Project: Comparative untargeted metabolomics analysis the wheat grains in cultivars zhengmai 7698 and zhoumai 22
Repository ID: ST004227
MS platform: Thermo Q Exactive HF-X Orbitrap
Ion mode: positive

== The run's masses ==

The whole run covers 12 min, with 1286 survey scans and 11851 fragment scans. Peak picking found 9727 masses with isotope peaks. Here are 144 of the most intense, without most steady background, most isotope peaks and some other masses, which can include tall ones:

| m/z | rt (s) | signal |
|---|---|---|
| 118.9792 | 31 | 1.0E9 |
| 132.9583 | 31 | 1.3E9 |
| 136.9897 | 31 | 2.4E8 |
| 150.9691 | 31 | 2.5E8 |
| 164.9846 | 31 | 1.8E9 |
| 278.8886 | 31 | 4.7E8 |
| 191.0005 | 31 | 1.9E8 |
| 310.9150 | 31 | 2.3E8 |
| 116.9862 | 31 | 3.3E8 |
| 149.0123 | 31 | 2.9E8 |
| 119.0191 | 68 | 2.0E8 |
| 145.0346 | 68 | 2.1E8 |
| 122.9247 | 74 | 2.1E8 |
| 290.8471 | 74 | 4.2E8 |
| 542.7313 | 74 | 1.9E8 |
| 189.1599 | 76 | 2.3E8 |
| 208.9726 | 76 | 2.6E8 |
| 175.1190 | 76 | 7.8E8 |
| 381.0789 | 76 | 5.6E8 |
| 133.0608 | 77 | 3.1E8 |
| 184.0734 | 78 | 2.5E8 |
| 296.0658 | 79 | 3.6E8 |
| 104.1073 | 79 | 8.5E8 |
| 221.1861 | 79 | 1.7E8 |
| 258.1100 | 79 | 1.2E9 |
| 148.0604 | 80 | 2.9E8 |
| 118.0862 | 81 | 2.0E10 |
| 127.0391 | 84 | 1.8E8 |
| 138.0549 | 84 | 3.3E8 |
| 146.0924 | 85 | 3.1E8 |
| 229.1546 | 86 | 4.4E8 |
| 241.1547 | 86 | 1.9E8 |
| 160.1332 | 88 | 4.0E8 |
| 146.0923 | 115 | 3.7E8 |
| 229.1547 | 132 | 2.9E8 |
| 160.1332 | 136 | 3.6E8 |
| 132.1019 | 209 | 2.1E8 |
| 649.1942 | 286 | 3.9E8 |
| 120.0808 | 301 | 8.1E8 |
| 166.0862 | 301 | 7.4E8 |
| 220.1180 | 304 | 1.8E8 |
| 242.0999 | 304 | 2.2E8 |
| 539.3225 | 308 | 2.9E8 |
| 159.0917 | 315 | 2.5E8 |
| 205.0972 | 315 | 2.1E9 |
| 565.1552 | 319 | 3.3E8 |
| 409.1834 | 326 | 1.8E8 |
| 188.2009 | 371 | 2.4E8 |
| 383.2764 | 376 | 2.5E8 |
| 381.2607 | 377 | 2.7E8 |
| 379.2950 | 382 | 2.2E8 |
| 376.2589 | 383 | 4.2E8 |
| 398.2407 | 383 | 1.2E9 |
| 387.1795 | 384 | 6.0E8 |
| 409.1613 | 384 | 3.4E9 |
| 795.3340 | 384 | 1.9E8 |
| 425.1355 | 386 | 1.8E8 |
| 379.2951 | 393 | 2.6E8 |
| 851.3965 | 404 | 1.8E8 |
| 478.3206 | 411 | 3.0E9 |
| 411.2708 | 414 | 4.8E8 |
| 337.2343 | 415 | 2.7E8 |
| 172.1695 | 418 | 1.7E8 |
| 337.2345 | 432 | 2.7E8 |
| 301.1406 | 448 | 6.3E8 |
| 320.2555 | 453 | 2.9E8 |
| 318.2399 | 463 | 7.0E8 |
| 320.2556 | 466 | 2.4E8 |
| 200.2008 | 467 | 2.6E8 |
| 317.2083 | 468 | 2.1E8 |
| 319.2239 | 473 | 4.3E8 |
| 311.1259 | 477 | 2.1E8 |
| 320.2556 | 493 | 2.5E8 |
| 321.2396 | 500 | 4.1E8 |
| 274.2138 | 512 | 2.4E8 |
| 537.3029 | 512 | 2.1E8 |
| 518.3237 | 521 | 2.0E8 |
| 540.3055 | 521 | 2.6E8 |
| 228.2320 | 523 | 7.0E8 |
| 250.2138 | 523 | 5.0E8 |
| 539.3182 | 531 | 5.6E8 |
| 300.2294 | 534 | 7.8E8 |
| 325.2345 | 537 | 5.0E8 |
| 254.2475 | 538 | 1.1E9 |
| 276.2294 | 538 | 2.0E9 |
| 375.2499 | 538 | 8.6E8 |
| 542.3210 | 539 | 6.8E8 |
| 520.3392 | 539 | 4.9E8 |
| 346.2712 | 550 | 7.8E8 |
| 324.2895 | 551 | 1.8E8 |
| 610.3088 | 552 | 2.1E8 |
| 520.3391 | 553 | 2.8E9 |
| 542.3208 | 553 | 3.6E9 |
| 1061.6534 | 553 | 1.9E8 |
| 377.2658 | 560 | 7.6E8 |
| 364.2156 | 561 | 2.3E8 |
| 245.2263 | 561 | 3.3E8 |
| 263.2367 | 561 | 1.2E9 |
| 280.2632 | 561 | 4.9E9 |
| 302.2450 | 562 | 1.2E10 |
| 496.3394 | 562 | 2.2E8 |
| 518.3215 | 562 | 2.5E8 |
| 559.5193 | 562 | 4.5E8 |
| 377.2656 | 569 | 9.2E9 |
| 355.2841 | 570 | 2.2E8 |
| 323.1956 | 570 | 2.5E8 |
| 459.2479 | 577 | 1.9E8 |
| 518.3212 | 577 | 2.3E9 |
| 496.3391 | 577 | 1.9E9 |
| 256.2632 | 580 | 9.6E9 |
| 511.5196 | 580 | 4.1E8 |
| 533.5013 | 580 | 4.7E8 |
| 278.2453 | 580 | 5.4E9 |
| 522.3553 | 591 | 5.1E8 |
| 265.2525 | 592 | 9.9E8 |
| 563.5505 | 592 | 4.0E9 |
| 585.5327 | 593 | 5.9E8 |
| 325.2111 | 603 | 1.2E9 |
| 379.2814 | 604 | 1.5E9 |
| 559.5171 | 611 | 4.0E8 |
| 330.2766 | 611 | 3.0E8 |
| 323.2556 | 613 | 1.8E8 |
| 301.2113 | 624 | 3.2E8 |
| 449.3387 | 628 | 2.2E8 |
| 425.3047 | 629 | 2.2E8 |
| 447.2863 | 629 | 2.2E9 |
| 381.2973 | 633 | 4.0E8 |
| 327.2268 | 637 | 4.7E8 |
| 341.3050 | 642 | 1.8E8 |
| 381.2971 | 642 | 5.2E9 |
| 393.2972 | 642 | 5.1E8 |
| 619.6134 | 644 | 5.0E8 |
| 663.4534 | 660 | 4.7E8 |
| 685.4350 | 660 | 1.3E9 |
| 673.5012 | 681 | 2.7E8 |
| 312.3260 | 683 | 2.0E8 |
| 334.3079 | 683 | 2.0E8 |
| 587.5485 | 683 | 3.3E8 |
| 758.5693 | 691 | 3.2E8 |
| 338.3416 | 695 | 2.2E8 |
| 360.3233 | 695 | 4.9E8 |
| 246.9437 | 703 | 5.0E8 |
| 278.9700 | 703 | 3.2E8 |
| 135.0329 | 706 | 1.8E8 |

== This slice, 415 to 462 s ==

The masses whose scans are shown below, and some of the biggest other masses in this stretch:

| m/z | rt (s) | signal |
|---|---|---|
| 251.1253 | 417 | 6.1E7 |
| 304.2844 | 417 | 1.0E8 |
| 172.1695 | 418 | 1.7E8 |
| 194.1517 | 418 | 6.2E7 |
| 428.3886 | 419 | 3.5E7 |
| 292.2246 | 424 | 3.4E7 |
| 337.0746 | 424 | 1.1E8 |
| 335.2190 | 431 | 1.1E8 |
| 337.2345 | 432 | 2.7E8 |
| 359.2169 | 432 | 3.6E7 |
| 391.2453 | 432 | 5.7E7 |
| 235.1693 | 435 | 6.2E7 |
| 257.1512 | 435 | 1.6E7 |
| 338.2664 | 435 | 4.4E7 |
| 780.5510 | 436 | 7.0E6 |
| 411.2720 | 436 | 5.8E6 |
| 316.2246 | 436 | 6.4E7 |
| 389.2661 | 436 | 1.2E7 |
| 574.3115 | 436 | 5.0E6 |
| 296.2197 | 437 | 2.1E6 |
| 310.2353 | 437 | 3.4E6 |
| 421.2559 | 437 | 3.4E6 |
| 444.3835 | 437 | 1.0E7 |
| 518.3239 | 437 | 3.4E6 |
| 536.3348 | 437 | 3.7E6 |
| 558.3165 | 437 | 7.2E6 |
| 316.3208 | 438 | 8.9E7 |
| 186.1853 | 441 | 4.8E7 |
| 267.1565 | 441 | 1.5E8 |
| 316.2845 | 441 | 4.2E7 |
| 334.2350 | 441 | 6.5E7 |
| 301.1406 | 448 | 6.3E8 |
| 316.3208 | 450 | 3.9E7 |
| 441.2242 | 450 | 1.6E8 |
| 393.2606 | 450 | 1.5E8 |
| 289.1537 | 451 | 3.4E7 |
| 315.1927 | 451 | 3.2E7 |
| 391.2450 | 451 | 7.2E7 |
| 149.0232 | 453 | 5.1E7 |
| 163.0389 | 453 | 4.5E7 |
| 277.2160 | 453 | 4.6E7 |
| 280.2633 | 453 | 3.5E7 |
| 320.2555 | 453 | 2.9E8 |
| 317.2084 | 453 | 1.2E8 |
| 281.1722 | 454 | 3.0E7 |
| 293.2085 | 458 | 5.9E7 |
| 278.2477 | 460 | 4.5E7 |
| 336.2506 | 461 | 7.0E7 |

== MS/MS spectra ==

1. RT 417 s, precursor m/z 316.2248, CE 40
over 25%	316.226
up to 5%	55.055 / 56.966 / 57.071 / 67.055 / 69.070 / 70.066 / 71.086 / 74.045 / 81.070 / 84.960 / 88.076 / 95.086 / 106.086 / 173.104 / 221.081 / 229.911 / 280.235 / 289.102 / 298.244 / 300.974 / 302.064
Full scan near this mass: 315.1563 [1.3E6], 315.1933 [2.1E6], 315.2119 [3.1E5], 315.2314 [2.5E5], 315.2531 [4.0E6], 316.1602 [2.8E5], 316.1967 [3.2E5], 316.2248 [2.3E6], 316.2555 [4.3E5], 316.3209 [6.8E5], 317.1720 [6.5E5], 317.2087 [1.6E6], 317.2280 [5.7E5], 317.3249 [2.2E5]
Low-mass fragments fit 106.086 C4H12NO2+, 95.086 C7H11+, 88.076 C4H10NO+, 81.070 C6H9+, 71.086 C5H11+, 70.066 C4H8N+, 69.070 C5H9+, 67.055 C5H7+, 57.071 C4H9+, 55.055 C4H7+.

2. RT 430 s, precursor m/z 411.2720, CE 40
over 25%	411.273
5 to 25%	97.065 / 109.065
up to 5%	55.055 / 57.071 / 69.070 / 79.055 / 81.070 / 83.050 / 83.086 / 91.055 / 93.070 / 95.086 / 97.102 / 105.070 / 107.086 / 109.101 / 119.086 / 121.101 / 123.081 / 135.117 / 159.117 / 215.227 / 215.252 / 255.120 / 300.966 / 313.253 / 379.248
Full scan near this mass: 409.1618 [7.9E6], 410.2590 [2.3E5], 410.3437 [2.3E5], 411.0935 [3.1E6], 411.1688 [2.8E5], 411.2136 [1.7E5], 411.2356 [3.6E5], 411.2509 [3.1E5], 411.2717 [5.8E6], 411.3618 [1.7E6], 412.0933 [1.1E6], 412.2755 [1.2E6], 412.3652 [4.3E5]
Low-mass fragments fit 159.117 C12H15+, 135.117 C10H15+, 123.081 C8H11O+, 121.101 C9H13+, 119.086 C9H11+, 109.101 C8H13+, 109.065 C7H9O+, 107.086 C8H11+, 105.070 C8H9+, 97.102 C7H13+, 97.065 C6H9O+, 95.086 C7H11+, 93.070 C7H9+, 91.055 C7H7+, 83.086 C6H11+, 83.050 C5H7O+, 81.070 C6H9+, 79.055 C6H7+, 69.070 C5H9+, 57.071 C4H9+, 55.055 C4H7+. The spectrum may be mixed.

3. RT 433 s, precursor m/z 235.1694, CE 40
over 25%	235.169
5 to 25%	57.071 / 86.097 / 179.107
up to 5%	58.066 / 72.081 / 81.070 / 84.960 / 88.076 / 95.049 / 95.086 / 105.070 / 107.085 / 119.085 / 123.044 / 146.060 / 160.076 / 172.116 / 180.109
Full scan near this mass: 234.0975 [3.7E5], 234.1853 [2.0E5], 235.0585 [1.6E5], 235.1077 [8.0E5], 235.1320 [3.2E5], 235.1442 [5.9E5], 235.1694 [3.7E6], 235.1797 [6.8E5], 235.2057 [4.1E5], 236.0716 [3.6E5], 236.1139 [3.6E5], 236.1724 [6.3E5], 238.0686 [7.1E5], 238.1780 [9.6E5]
Mass differences fit C4H8 to 179.107. Low-mass fragments fit 123.044 C7H7O2+, 86.097 C5H12N+, 72.081 C4H10N+, 57.071 C4H9+.

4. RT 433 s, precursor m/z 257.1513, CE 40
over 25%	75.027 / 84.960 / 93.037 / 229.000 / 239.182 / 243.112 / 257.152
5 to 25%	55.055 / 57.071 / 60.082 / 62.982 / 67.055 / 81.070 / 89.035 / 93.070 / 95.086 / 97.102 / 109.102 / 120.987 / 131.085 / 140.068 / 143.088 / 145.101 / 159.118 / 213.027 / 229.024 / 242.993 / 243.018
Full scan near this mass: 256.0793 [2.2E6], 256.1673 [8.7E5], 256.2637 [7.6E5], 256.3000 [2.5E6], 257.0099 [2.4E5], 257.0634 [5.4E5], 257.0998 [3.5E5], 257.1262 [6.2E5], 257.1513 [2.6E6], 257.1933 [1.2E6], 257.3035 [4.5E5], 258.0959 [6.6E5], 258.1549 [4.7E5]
The ion is C15H22NaO2+. Another ion of the same compound would help confirm this. The spectrum may be mixed.

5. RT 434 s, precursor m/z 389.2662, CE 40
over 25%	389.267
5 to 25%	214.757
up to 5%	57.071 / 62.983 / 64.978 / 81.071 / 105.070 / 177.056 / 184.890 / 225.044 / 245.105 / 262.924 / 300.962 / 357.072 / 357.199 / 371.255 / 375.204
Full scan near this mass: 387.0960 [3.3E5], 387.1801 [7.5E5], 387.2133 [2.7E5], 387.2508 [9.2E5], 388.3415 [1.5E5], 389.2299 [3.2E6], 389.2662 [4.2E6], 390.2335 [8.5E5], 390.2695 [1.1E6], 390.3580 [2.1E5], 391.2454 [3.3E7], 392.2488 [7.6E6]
Low-mass fragments fit 105.070 C8H9+, 57.071 C4H9+.

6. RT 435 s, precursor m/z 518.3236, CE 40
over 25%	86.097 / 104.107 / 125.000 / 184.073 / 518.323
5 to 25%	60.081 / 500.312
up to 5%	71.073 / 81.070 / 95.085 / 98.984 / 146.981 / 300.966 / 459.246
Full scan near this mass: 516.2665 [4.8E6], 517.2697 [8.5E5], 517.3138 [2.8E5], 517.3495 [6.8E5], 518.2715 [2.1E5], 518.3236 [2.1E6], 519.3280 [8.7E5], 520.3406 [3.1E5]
Likely formula C26H48NO7P ([M+H]+, ion C26H49NO7P+). (p = 0.89).
Peaks:
m/z 60.081 C3H10N+
m/z 86.097 C5H12N+
m/z 104.107 C5H14NO+
m/z 125.000 C2H6O4P+
m/z 184.073 C5H15NO4P+
m/z 518.323 C26H49NO7P+ (precursor)

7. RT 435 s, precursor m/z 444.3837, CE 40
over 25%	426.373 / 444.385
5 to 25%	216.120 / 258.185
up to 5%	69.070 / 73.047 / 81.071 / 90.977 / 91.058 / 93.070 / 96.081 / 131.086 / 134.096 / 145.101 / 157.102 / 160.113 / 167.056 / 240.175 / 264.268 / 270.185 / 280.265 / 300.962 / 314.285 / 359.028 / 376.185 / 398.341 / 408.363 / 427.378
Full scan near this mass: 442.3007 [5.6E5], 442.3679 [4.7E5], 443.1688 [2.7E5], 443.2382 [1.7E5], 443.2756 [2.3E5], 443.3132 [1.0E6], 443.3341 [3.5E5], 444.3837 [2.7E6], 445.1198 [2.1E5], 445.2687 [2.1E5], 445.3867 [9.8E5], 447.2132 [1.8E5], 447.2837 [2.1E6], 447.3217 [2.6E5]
Ion formula probably C29H50NO2+. (p = 0.81).
Peaks:
m/z 69.070 C5H9+
m/z 157.102 C12H13+
m/z 240.175 C17H22N+
m/z 264.268 C18H34N+
m/z 314.285 C22H36N+
m/z 408.363 C29H46N+
m/z 426.373 C29H48NO+
m/z 444.385 C29H50NO2+ (precursor)

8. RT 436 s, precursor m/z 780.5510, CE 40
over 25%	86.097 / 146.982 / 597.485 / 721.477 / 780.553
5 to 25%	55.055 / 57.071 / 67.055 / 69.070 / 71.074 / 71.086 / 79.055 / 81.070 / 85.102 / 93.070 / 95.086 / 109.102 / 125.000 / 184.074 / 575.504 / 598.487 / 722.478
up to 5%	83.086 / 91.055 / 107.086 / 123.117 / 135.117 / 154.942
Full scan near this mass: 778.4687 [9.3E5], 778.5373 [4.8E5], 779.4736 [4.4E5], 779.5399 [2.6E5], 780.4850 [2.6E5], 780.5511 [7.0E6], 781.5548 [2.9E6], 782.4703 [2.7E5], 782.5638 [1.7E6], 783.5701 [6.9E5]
Likely formula C42H80NO8P ([M+Na]+, ion C42H80NNaO8P+). (p = 0.90). Class: Glycerophospholipids.
Peaks:
m/z 55.055 C4H7+
m/z 57.071 C4H9+
m/z 67.055 C5H7+
m/z 69.070 C5H9+
m/z 71.086 C5H11+
m/z 79.055 C6H7+
m/z 81.070 C6H9+
m/z 83.086 C6H11+
m/z 85.102 C6H13+
m/z 86.097 C5H12N+
m/z 91.055 C7H7+
m/z 93.070 C7H9+
m/z 95.086 C7H11+
m/z 109.102 C8H13+
m/z 146.982 C2H5NaO4P+
m/z 780.553 C42H80NNaO8P+ (precursor)

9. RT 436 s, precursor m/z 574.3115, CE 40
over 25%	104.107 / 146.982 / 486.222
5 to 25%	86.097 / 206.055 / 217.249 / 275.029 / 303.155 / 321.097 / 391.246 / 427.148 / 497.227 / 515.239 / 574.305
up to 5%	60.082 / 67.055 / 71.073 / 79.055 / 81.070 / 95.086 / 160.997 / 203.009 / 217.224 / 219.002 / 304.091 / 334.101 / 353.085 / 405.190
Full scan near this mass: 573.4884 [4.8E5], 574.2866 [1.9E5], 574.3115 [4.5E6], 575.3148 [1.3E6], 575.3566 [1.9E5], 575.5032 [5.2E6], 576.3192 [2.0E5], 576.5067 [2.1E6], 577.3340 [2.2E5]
A weak lead: LPC 18:2;O2, C26H50NO9P, [M+Na]+. (p = 0.56).
Peaks:
m/z 67.055 C5H7+
m/z 79.055 C6H7+
m/z 81.070 C6H9+
m/z 86.097 C5H12N+
m/z 104.107 C5H14NO+
m/z 146.982 C2H5NaO4P+
m/z 206.055 C5H14NNaO4P+
m/z 275.029 C8H13NaO7P+
m/z 391.246 C21H36NaO5+
m/z 486.222 C21H38NNaO8P+
m/z 515.239 C23H41NaO9P+

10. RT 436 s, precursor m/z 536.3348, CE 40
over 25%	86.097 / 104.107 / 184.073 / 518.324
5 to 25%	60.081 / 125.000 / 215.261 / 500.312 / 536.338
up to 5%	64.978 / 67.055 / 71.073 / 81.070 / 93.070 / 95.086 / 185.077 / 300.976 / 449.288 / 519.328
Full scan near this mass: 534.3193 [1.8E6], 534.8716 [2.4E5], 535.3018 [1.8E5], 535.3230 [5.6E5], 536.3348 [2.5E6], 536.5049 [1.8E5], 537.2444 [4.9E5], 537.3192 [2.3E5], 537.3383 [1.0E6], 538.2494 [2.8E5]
A weak lead: LPC 18:2;O, C26H50NO8P, [M+H]+. (p = 0.93).
Peaks:
m/z 60.081 C3H10N+
m/z 81.070 C6H9+
m/z 86.097 C5H12N+
m/z 93.070 C7H9+
m/z 104.107 C5H14NO+
m/z 125.000 C2H6O4P+
m/z 184.073 C5H15NO4P+
m/z 518.324 C26H49NO7P+
m/z 536.338 C26H51NO8P+ (precursor)

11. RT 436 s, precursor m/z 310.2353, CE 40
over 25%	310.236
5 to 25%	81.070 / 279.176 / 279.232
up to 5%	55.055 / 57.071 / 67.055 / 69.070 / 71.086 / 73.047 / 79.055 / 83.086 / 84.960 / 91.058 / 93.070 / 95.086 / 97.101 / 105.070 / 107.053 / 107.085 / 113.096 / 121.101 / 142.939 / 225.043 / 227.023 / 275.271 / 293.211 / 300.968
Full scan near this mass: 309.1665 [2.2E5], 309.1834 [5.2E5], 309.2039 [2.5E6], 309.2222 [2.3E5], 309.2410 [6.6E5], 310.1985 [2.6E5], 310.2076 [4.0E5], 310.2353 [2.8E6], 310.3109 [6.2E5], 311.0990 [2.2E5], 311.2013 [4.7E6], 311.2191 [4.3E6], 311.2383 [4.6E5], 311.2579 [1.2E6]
Low-mass fragments fit 113.096 C7H13O+, 107.085 C8H11+, 105.070 C8H9+, 97.101 C7H13+, 95.086 C7H11+, 93.070 C7H9+, 83.086 C6H11+, 81.070 C6H9+, 79.055 C6H7+, 71.086 C5H11+, 69.070 C5H9+, 67.055 C5H7+, 57.071 C4H9+.

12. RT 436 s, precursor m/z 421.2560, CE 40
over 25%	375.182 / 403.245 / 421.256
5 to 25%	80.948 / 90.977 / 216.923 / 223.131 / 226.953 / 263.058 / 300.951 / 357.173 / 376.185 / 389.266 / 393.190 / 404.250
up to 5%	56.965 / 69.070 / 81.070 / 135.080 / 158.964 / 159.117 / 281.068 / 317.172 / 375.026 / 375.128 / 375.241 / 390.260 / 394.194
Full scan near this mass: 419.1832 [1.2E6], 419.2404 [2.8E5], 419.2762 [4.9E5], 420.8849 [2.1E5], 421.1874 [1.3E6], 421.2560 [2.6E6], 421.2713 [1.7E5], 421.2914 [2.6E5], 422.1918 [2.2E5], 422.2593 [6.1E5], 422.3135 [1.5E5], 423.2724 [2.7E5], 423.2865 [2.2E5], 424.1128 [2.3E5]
Ion formula probably C22H38NaO6+. Another ion of the same compound would help confirm this.

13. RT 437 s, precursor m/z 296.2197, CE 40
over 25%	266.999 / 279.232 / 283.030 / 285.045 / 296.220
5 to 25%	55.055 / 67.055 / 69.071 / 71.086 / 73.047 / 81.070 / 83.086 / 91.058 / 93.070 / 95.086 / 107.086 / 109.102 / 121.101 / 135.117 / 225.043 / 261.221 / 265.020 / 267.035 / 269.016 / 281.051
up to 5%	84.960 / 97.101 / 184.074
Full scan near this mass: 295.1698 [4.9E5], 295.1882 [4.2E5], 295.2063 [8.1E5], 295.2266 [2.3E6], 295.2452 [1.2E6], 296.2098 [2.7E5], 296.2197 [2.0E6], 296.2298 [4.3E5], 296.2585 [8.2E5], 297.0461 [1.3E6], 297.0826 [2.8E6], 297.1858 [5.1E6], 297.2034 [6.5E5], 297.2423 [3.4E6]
Low-mass fragments fit 95.086 C7H11+, 93.070 C7H9+, 83.086 C6H11+, 81.070 C6H9+, 71.086 C5H11+, 69.071 C5H9+, 67.055 C5H7+, 55.055 C4H7+.

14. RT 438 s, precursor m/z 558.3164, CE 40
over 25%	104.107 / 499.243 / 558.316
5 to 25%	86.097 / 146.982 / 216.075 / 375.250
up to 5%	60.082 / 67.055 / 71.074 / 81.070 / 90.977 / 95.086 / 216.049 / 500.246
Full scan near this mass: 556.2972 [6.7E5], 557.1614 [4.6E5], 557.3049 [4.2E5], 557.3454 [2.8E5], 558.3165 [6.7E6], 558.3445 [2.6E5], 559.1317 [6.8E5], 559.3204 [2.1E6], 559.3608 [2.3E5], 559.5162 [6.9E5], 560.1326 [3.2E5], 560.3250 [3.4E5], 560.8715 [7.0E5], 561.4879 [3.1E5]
Elutes with scan 10, and the two masses fit one molecule, C26H50NO8P, as [M+H]+ there and [M+Na]+ here. So this ion is probably C26H50NNaO8P+.
Peaks:
m/z 67.055 C5H7+
m/z 81.070 C6H9+
m/z 86.097 C5H12N+
m/z 104.107 C5H14NO+
m/z 146.982 C2H5NaO4P+
m/z 499.243 C23H41NaO8P+
m/z 558.316 C26H50NNaO8P+ (precursor)

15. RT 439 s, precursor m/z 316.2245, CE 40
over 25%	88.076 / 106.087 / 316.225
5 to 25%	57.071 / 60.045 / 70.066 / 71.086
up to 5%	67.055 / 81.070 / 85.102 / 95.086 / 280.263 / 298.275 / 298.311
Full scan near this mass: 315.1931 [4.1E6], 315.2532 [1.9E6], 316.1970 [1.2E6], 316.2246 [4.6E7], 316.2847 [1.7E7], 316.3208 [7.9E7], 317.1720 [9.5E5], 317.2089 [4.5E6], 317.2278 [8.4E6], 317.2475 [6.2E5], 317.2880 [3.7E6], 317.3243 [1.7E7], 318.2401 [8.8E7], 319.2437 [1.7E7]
The ion is C18H31NNaO2+. Another ion of the same compound would help confirm this. (p = 0.98).
Peaks:
m/z 57.071 C4H9+
m/z 60.045 C2H6NO+
m/z 70.066 C4H8N+
m/z 71.086 C5H11+
m/z 85.102 C6H13+
m/z 88.076 C4H10NO+
m/z 106.087 C4H12NO2+
m/z 316.225 C18H31NNaO2+ (precursor)

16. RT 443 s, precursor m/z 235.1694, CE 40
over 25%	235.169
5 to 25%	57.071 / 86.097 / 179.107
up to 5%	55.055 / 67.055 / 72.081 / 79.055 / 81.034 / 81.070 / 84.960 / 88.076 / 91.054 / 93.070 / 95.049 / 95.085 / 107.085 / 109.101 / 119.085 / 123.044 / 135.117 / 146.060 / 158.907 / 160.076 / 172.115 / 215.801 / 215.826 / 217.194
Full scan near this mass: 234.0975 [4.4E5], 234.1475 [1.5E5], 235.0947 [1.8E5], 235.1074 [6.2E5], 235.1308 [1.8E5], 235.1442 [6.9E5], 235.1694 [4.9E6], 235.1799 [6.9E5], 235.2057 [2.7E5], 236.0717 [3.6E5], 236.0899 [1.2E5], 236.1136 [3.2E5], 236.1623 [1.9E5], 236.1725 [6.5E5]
Mass differences fit C4H8 to 179.107. Low-mass fragments fit 95.085 C7H11+, 86.097 C5H12N+, 72.081 C4H10N+, 57.071 C4H9+.

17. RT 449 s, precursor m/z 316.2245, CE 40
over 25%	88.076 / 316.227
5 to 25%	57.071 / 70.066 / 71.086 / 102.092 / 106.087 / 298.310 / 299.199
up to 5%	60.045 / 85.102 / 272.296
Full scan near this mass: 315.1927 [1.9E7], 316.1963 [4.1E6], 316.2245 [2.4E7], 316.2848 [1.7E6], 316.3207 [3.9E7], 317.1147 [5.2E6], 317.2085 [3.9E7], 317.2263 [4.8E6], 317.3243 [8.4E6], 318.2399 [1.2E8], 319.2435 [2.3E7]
A weak lead: FA 18:3;O amide, C18H31NO2, [M+Na]+. Another ion of the same compound would help confirm this. (p = 0.75) The spectrum may be mixed.
Peaks:
m/z 57.071 C4H9+
m/z 60.045 C2H6NO+
m/z 70.066 C4H8N+
m/z 71.086 C5H11+
m/z 85.102 C6H13+
m/z 88.076 C4H10NO+
m/z 102.092 C5H12NO+
m/z 106.087 C4H12NO2+
m/z 299.199 C18H28NaO2+
m/z 316.227 C18H31NNaO2+ (precursor)

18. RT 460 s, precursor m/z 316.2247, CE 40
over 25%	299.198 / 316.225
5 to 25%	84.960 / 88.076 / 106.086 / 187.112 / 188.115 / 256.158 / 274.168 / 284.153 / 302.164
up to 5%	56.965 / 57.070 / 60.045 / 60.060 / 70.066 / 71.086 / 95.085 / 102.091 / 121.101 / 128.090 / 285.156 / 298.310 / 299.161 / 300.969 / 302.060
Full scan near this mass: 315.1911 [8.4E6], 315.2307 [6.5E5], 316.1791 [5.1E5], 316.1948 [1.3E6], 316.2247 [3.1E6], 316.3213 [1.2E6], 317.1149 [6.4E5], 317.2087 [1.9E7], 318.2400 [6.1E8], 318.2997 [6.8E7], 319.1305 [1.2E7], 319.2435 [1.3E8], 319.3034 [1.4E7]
Mass differences fit NH3 to 299.198. Low-mass fragments fit 121.101 C9H13+, 106.086 C4H12NO2+, 88.076 C4H10NO+, 71.086 C5H11+, 70.066 C4H8N+, 60.045 C2H6NO+, 57.070 C4H9+.

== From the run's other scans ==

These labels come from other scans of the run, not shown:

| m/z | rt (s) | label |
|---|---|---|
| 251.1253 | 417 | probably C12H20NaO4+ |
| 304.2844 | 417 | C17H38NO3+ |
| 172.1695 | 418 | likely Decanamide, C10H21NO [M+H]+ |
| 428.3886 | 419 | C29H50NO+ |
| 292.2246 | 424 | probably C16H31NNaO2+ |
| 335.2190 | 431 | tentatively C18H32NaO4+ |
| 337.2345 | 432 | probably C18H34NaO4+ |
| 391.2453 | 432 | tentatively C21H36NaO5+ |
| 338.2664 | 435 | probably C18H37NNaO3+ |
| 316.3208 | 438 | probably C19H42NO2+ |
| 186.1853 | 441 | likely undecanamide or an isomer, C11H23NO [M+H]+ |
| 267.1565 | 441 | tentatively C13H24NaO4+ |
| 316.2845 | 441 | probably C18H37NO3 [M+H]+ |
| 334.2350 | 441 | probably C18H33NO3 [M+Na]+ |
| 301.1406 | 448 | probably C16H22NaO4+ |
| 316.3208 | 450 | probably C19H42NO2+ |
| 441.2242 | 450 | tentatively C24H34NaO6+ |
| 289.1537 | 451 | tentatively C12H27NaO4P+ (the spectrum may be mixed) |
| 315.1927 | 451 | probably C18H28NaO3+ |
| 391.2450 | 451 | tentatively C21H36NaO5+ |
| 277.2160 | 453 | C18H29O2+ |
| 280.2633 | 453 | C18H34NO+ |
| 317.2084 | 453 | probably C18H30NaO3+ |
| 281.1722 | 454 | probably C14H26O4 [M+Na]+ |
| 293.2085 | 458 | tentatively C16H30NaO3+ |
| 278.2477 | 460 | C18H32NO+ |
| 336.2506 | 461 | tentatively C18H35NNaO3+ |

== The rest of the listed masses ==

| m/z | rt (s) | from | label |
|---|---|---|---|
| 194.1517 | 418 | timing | probably [M+Na]+ of the molecule that gives 172.1695 (likely Decanamide) |
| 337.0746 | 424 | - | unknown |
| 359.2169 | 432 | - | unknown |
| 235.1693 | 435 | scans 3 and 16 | unknown |
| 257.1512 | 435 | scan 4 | probably C15H22NaO2+ (the spectrum may be mixed) |
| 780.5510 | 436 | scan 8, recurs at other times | probably C42H80NO8P [M+Na]+ (perhaps background, or a peak's tail) |
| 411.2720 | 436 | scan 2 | unknown |
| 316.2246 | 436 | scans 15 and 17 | tentatively FA 18:3;O amide, C18H31NO2 [M+Na]+ (the spectrum may be mixed) |
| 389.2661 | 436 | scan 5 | unknown |
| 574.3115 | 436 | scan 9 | tentatively LPC 18:2;O2, C26H50NO9P [M+Na]+ |
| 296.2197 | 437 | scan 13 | unknown |
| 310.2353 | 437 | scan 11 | unknown |
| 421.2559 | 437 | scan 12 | tentatively C22H38NaO6+ |
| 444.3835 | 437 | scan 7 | tentatively C29H50NO2+ |
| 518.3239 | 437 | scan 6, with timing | probably [M+H-H2O]+ of the molecule that gives 536.3348 (tentatively LPC 18:2;O) |
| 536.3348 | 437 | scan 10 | tentatively LPC 18:2;O, C26H50NO8P [M+H]+ |
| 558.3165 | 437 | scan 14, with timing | probably [M+Na]+ of the molecule that gives 536.3348 (tentatively LPC 18:2;O) |
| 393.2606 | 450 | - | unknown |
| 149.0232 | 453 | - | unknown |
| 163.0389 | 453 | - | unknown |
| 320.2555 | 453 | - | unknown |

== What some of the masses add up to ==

- At 418 s, 2 masses probably come from one molecule, likely Decanamide (C10H21NO): 172.1695 [M+H]+ and 194.1517 [M+Na]+.
- At 437 s, 3 masses probably come from one molecule, tentatively LPC 18:2;O (C26H50NO8P): 536.3348 [M+H]+, 558.3165 [M+Na]+ and 518.3239 [M+H-H2O]+.